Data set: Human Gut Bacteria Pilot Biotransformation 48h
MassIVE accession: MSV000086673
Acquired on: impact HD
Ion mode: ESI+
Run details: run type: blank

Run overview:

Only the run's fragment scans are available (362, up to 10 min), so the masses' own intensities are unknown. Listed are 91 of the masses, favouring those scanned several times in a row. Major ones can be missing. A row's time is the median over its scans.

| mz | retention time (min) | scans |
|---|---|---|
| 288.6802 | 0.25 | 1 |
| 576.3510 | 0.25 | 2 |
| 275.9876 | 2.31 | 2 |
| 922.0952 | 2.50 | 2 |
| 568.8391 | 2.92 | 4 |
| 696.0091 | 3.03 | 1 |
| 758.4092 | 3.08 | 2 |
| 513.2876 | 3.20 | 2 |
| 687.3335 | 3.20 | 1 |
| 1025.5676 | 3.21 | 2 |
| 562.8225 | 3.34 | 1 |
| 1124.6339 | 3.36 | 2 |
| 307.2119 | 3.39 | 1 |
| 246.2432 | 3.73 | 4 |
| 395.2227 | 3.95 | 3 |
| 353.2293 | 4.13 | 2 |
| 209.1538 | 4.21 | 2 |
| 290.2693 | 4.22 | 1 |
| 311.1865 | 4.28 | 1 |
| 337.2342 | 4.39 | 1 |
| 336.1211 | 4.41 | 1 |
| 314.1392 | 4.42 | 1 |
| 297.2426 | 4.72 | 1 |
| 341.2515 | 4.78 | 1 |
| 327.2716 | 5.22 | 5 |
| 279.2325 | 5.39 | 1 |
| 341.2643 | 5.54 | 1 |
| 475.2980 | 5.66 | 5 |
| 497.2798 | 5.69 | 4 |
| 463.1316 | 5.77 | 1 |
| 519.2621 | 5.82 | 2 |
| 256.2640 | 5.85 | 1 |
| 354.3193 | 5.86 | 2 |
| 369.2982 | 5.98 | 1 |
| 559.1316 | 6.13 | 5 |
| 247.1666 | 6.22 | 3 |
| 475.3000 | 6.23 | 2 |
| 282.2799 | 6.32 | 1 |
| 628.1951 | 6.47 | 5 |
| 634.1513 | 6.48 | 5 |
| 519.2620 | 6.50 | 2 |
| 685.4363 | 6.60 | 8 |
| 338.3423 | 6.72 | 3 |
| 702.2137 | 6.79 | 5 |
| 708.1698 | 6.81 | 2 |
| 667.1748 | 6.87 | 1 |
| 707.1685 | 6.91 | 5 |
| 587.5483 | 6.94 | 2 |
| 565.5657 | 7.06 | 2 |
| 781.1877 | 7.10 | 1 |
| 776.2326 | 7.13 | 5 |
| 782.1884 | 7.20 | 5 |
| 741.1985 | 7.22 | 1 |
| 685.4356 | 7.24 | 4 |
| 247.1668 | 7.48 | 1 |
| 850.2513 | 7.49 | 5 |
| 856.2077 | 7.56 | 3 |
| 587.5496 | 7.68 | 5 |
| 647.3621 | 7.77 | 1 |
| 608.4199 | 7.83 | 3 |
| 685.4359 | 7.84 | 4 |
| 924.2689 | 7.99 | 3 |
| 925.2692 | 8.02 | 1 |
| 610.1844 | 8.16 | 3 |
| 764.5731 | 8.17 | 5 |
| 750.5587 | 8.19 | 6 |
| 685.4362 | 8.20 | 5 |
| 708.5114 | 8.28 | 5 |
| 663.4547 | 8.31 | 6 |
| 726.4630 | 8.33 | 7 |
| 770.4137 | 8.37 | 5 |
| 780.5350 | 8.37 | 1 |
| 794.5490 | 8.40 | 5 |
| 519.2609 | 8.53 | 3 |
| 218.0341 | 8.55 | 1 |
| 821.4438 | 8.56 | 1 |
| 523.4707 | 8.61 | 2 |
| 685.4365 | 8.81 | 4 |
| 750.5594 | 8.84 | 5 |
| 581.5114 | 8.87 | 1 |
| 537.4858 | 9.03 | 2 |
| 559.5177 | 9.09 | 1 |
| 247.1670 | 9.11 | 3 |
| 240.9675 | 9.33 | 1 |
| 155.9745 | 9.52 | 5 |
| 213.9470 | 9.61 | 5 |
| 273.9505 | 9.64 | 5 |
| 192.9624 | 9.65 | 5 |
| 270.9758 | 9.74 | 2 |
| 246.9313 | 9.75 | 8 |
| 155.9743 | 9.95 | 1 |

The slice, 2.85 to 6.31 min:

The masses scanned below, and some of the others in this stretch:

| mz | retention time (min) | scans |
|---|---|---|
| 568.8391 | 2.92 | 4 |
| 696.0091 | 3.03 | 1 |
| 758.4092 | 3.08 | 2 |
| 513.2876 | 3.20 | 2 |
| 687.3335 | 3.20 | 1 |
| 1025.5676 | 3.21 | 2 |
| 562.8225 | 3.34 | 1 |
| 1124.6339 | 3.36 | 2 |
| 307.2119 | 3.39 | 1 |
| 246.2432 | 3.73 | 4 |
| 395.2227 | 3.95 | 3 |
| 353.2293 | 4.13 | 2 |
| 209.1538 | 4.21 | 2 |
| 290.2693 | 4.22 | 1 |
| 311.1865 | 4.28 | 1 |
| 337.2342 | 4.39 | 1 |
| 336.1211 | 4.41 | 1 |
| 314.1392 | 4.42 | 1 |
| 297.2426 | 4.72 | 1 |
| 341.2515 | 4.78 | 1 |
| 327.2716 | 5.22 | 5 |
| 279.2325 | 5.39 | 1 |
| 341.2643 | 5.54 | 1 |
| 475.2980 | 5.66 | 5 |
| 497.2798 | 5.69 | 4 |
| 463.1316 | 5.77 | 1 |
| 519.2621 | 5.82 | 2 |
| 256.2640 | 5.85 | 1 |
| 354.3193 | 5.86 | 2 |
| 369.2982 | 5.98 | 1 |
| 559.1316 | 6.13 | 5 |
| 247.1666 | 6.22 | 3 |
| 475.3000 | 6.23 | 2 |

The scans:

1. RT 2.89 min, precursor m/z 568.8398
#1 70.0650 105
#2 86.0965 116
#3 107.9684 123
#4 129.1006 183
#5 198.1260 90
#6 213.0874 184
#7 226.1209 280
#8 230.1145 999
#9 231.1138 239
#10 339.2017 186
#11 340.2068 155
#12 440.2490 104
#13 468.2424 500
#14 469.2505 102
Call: Fragments with one fitting formula: 86.0965 C5H12N+, 70.0650 C4H8N+.

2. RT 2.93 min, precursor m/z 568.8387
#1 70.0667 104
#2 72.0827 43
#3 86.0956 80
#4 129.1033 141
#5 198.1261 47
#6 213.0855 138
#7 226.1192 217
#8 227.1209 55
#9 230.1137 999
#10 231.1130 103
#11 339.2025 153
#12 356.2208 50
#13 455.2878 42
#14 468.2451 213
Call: Fragments with one fitting formula: 129.1033 C6H13N2O+, 86.0956 C5H12N+.

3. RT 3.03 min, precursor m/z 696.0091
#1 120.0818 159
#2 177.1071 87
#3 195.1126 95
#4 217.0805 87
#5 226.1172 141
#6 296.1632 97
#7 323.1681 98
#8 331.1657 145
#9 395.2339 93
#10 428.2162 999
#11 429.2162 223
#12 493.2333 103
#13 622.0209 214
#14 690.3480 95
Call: Fragments with one fitting formula: 120.0818 C8H10N+. Often a marker: 120.0818 (phenylalanine immonium); isomers are possible.

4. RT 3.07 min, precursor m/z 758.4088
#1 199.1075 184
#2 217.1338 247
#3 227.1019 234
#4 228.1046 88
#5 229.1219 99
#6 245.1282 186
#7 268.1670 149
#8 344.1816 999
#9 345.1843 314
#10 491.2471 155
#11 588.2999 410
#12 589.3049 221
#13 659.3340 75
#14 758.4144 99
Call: Ion C37H56N7O10+, likely [M+H]+ of C37H55N7O10; structure open. Confidence 0.86. Class: Carboxylic acids and derivatives.
Possible structures for C37H55N7O10 [M+H]+ (probability):
CC(NC(=O)C(N)C(C)C)C(=O)N1CCCC1C(=O)NC(Cc1ccccc1)C(=O)N1CCCC1C(=O)NC(CCC(=O)O)C(=O)NC(C(=O)O)C(C)C (in silico): 0.22
other: 0.78
Fragment ions:
199.1075 C9H15N2O3+
217.1338 C13H17N2O+
245.1282 C14H17N2O2+
268.1670 C13H22N3O3+
589.3049 C32H45O10+
758.4144 C37H56N7O10+ (precursor)

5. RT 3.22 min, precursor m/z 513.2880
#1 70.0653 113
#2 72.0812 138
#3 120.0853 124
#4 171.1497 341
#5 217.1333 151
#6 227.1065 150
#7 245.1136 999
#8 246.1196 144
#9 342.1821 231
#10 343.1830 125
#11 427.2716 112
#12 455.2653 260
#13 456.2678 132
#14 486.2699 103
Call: Fragments with one fitting formula: 72.0812 C4H10N+, 70.0653 C4H8N+.

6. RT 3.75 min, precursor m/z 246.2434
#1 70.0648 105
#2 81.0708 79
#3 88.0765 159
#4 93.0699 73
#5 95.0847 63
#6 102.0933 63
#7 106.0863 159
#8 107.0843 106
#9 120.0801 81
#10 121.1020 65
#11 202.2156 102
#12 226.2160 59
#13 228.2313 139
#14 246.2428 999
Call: Tentative composition C14H32NO2+. Confidence 0.84.
Fragment ions:
70.0648 C4H8N+
81.0708 C6H9+
88.0765 C4H10NO+
93.0699 C7H9+
95.0847 C7H11+
106.0863 C4H12NO2+
121.1020 C9H13+
202.2156 C12H28NO+
228.2313 C14H30NO+
246.2428 C14H32NO2+ (precursor)

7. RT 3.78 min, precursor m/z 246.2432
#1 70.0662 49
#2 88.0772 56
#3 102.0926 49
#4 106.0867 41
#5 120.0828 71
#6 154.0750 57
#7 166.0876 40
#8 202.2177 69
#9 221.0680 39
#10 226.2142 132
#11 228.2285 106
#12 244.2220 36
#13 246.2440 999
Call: Tentative composition C14H32NO2+.

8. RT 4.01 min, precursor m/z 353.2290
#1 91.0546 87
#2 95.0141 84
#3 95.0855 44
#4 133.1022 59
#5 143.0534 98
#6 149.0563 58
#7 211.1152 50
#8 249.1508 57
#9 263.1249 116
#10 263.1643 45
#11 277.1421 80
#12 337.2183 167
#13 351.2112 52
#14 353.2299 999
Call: Fragments with one fitting formula: 133.1022 C10H13+, 95.0855 C7H11+, 95.0141 C5H3O2+, 91.0546 C7H7+. Often a marker: 91.0546 (benzyl or tropylium); isomers are possible.

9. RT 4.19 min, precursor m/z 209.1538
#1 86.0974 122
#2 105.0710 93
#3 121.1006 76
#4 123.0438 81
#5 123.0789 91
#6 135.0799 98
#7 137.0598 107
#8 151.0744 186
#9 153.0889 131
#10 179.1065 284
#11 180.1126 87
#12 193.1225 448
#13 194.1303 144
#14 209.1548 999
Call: Fragments with one fitting formula: 105.0710 C8H9+, 86.0974 C5H12N+. Often a marker: 86.0974 (leucine or isoleucine immonium); isomers are possible.

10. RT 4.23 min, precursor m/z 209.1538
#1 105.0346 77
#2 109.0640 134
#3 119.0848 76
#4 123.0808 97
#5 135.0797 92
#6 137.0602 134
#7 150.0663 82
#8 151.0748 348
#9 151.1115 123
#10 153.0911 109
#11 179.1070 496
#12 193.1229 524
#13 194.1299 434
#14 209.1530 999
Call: Losses from the precursor: C4H8 to 153.0911.

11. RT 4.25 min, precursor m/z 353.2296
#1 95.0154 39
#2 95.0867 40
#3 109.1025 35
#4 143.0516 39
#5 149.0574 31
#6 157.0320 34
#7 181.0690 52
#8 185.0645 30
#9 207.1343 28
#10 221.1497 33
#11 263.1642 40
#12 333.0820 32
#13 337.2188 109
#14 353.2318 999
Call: Fragments with one fitting formula: 109.1025 C8H13+, 95.0867 C7H11+.

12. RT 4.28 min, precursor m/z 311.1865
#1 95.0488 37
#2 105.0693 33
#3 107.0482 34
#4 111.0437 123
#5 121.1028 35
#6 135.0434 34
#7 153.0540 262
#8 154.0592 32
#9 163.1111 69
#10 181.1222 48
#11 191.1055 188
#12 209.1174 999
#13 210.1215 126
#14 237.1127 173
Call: Ion C17H27O5+, likely [M+H]+ of C17H26O5; structure open. Confidence 0.87.
Fragment ions:
111.0437 C6H7O2+
153.0540 C8H9O3+
163.1111 C11H15O+
181.1222 C11H17O2+
209.1174 C12H17O3+
237.1127 C13H17O4+

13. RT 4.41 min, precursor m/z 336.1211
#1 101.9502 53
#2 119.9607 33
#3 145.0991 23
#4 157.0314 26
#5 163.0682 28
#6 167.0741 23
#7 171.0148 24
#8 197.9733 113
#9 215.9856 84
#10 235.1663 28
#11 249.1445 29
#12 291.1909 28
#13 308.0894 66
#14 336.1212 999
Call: The ion is C18H19NNaO4+. This ion alone may not settle the call.

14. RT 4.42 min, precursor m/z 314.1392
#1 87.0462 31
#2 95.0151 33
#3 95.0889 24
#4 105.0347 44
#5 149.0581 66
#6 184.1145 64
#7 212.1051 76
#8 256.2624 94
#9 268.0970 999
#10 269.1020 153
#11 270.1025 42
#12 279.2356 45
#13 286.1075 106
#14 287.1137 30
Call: [M+H]+ of C18H19NO4, probably Coumarin 314, CCOC(=O)c1cc2cc3c4c(c2oc1=O)CCCN4CCC3. Confidence 0.84. Class: Coumarins and derivatives. This scan alone may not settle the call.
Possible structures for C18H19NO4 [M+H]+ (probability):
Coumarin 314, CCOC(=O)c1cc2cc3c4c(c2oc1=O)CCCN4CCC3: 0.84
other: 0.16
Fragment ions:
105.0347 C7H5O+
268.0970 C16H14NO3+
286.1075 C16H16NO4+

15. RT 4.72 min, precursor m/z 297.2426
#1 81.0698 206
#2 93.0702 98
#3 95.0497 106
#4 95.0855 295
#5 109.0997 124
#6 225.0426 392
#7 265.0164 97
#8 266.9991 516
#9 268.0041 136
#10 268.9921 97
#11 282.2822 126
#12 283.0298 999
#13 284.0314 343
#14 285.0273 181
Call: Fragments with one fitting formula: 95.0855 C7H11+, 93.0702 C7H9+, 81.0698 C6H9+.

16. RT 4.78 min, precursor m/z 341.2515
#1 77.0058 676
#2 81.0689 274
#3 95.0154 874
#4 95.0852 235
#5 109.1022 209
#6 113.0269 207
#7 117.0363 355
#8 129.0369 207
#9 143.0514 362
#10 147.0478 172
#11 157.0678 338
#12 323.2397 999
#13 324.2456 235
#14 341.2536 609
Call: Losses from the precursor: H2O to 323.2397. Fragments with one fitting formula: 109.1022 C8H13+. Candidate ion formulas, none certain: C20H37O2S+ 0.13.

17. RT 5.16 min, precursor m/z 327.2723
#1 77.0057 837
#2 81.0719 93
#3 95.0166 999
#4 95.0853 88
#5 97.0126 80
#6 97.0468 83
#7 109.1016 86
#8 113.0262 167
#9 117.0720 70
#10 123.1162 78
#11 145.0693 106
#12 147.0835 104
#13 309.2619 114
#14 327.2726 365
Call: Losses from the precursor: H2O to 309.2619. Fragments with one fitting formula: 109.1016 C8H13+.

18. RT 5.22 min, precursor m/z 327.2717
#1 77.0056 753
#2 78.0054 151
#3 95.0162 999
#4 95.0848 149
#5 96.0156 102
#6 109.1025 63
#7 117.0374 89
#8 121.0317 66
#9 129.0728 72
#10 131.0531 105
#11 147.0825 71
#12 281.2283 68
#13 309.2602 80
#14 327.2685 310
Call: Fragments with one fitting formula: 109.1025 C8H13+.

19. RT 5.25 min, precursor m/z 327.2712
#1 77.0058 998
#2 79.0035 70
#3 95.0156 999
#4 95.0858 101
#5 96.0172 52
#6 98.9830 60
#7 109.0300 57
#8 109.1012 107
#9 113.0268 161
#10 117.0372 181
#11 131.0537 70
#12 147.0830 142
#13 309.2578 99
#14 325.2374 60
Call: Fragments with one fitting formula: 109.1012 C8H13+, 109.0300 C6H5O2+, 95.0858 C7H11+.

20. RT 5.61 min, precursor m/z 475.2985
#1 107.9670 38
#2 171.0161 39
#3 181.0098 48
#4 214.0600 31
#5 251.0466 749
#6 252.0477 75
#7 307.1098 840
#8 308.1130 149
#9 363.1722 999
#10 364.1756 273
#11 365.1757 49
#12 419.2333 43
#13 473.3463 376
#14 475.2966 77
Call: Ion C28H44O4P+, likely [M+H]+ of C28H43O4P; structure open. Confidence 0.89. Class: Organic phosphoric acids and derivatives.
Fragment ions:
251.0466 C12H12O4P+
307.1098 C16H20O4P+
363.1722 C20H28O4P+
419.2333 C24H36O4P+
475.2966 C28H44O4P+ (precursor)

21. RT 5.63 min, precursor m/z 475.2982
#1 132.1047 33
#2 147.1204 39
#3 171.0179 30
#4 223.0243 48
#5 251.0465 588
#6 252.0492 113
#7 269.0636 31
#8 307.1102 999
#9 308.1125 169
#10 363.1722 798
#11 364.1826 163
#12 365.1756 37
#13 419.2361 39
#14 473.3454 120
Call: Ion C28H44O4P+, likely [M+H]+ of C28H43O4P; structure open. Confidence 0.89. Class: Organic phosphoric acids and derivatives.
Fragment ions:
251.0465 C12H12O4P+
307.1102 C16H20O4P+
363.1722 C20H28O4P+
364.1826 C20H29O4P+•

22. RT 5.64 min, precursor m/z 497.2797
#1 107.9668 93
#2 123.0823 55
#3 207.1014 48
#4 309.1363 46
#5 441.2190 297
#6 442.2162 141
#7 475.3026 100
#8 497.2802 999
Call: Comes out with scan 20, and the two masses fit one molecule, C28H43O4P, as [M+H]+ there and [M+Na]+ here. Going by this scan only: Ion C24H41N4O5S+, likely [M+H]+ of C24H40N4O5S; structure open. This scan alone may not settle the call. Confidence 0.72.
Possible structures for C24H40N4O5S [M+H]+ (probability):
Cc1c(C)c(S(=O)(=O)NC(N)=NCCCC(N)C(=O)OC(C)(C)C)c(C)c2c1OC(C)(C)CC2: 0.37
Cc1c(C)c(S(=O)(=O)NC(N)=NCCCCNC(=O)OC(C)(C)C)c(C)c2c1OC(C)(C)CC2: 0.04
other: 0.59
Fragment ions:
207.1014 C12H15O3+
441.2190 C20H33N4O5S+
497.2802 C24H41N4O5S+ (precursor)

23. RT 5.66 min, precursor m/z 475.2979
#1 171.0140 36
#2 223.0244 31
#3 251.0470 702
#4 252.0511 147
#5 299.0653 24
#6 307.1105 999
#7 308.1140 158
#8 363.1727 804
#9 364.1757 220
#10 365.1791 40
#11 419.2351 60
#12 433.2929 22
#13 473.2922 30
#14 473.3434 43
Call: Ion C28H44O4P+, likely [M+H]+ of C28H43O4P; structure open. Confidence 0.89. Class: Organic phosphoric acids and derivatives.
Fragment ions:
251.0470 C12H12O4P+
307.1105 C16H20O4P+
363.1727 C20H28O4P+
419.2351 C24H36O4P+

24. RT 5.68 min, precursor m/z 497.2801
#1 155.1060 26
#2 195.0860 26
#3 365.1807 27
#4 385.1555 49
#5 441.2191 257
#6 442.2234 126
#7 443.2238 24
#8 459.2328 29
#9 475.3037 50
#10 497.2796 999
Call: Appears at about the same time as scan 20, and the two masses fit one molecule, C28H43O4P, as [M+H]+ there and [M+Na]+ here. From this scan alone: [M+H]+ of C24H40N4O5S; best candidate, uncertain: Cc1c(C)c(S(=O)(=O)NC(N)=NCCCC(N)C(=O)OC(C)(C)C)c(C)c2c1OC(C)(C)CC2. This scan alone may not settle the call. Confidence 0.59.
Possible structures for C24H40N4O5S [M+H]+ (probability):
Cc1c(C)c(S(=O)(=O)NC(N)=NCCCC(N)C(=O)OC(C)(C)C)c(C)c2c1OC(C)(C)CC2: 0.59
other: 0.41
Fragment ions:
385.1555 C16H25N4O5S+
441.2191 C20H33N4O5S+
497.2796 C24H41N4O5S+ (precursor)

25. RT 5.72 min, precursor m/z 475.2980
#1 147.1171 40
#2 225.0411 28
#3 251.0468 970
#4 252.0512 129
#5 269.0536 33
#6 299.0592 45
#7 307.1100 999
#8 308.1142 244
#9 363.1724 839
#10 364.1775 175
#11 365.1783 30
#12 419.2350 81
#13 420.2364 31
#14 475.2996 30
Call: Ion C28H44O4P+, likely [M+H]+ of C28H43O4P; structure open. Confidence 0.90.
Fragment ions:
147.1171 C11H15+
251.0468 C12H12O4P+
307.1100 C16H20O4P+
363.1724 C20H28O4P+
419.2350 C24H36O4P+
475.2996 C28H44O4P+ (precursor)

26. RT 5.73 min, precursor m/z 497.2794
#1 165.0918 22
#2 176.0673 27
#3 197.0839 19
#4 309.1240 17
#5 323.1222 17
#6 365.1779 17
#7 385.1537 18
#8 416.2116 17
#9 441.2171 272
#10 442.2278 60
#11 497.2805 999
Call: Appears at about the same time as scan 20, and the two masses fit one molecule, C28H43O4P, as [M+H]+ there and [M+Na]+ here. From this scan alone: [M+H]+ of C24H40N4O5S; best candidate, uncertain: Cc1c(C)c(S(=O)(=O)NC(N)=NCCCC(N)C(=O)OC(C)(C)C)c(C)c2c1OC(C)(C)CC2. This scan alone may not settle the call. Confidence 0.62.
Possible structures for C24H40N4O5S [M+H]+ (probability):
Cc1c(C)c(S(=O)(=O)NC(N)=NCCCC(N)C(=O)OC(C)(C)C)c(C)c2c1OC(C)(C)CC2: 0.62
other: 0.38
Fragment ions:
165.0918 C10H13O2+
176.0673 C5H10N3O4+
309.1240 C10H21N4O5S+
385.1537 C16H25N4O5S+
441.2171 C20H33N4O5S+
442.2278 C20H34N4O5S+•
497.2805 C24H41N4O5S+ (precursor)

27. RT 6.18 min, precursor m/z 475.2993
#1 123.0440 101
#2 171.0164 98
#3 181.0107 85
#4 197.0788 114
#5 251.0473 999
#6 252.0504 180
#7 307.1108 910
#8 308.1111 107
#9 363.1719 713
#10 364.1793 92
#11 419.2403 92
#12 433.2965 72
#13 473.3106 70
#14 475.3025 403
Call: Ion C28H44O4P+, likely [M+H]+ of C28H43O4P; structure open. Confidence 0.87. Class: Organic phosphoric acids and derivatives.
Fragment ions:
251.0473 C12H12O4P+
307.1108 C16H20O4P+
363.1719 C20H28O4P+
475.3025 C28H44O4P+ (precursor)

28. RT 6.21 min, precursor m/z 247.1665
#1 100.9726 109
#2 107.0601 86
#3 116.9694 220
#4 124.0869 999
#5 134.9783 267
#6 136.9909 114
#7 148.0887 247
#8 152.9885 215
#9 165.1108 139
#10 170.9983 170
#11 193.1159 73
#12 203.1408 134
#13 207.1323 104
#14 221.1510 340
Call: Tentative composition C12H19N6+. Much of the strong signal is not assigned to this ion.

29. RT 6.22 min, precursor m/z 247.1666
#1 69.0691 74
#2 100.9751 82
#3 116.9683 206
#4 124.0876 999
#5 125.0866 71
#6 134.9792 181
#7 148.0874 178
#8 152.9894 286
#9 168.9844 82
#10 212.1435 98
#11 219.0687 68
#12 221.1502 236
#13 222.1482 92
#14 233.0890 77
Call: Tentative composition C12H19N6+. Confidence 0.66.
Fragment ions:
69.0691 C5H9+
124.0876 C6H10N3+
148.0874 C8H10N3+
221.1502 C10H17N6+

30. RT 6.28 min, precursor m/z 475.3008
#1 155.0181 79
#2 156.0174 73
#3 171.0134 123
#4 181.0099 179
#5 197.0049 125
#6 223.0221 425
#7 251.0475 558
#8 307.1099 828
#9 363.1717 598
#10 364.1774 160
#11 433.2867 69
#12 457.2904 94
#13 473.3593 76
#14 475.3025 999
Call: Ion C28H44O4P+, likely [M+H]+ of C28H43O4P; structure open. This scan alone may not settle the call. Confidence 0.71.
Possible structures for C28H43O4P [M+H]+ (probability):
bis(2,4-ditert-butylphenyl) hydrogen phosphate, CC(C)(C)c1ccc(OP(=O)(O)Oc2ccc(C(C)(C)C)cc2C(C)(C)C)c(C(C)(C)C)c1: 0.29
bis(2,6-ditert-butylphenyl) hydrogen phosphate, CC(C)(C)c1cccc(C(C)(C)C)c1OP(=O)(O)Oc1c(C(C)(C)C)cccc1C(C)(C)C: 0.05
CC(C)(C)CC(C)(C)c1ccc(OP(=O)(O)Oc2ccc(C(C)(C)CC(C)(C)C)cc2)cc1: 0.03
other: 0.63
Fragment ions:
251.0475 C12H12O4P+
307.1099 C16H20O4P+
363.1717 C20H28O4P+
433.2867 C26H42O3P+
457.2904 C28H42O3P+
475.3025 C28H44O4P+ (precursor)

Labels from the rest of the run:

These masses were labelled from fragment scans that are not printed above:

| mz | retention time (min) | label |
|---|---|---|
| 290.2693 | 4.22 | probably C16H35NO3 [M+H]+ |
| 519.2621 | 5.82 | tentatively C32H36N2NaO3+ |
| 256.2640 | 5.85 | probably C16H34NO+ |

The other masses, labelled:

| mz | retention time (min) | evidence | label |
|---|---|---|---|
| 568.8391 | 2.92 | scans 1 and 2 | unlabelled |
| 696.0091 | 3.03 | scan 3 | unlabelled |
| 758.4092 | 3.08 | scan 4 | probably C37H55N7O10 [M+H]+ |
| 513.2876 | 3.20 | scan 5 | unlabelled |
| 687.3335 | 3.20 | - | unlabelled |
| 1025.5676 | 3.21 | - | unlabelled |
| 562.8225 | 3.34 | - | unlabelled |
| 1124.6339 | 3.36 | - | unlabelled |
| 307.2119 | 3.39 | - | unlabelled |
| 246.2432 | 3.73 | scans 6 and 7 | tentatively C14H32NO2+ |
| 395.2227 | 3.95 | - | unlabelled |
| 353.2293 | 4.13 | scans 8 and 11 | unlabelled |
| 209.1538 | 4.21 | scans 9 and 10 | unlabelled |
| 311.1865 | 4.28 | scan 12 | probably C17H26O5 [M+H]+ |
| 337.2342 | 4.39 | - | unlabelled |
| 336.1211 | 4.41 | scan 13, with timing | probably [M+Na]+ of the molecule that gives 314.1392 (likely Coumarin 314), usually a lab contaminant |
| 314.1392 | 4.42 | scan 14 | likely Coumarin 314, C18H19NO4 [M+H]+, usually a lab contaminant |
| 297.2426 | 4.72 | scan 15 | unlabelled |
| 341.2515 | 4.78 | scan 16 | unlabelled |
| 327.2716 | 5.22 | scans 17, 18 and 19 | unlabelled |
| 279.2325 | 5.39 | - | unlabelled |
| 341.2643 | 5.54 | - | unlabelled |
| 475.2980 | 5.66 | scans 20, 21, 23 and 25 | probably C28H43O4P [M+H]+ |
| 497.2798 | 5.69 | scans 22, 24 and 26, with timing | tentatively Cc1c(C)c(S(=O)(=O)NC(N)=NCCCC(N)C(=O)OC(C)(C)C)c(C)c2c1OC(C)(C)CC2, C24H40N4O5S [M+H]+, though it may just be [M+Na]+ of the molecule that gives 475.2980 (C28H43O4P) |
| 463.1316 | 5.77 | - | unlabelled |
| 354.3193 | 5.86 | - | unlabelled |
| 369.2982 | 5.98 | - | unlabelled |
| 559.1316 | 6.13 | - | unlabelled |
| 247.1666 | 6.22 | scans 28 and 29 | tentatively C12H19N6+ (the spectrum may be mixed) |
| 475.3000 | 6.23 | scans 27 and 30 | probably C28H43O4P [M+H]+ |

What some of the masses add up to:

- At 4.42 min, 2 masses probably come from one molecule, likely Coumarin 314 (C18H19NO4), usually a lab contaminant: 314.1392 [M+H]+ and 336.1211 [M+Na]+.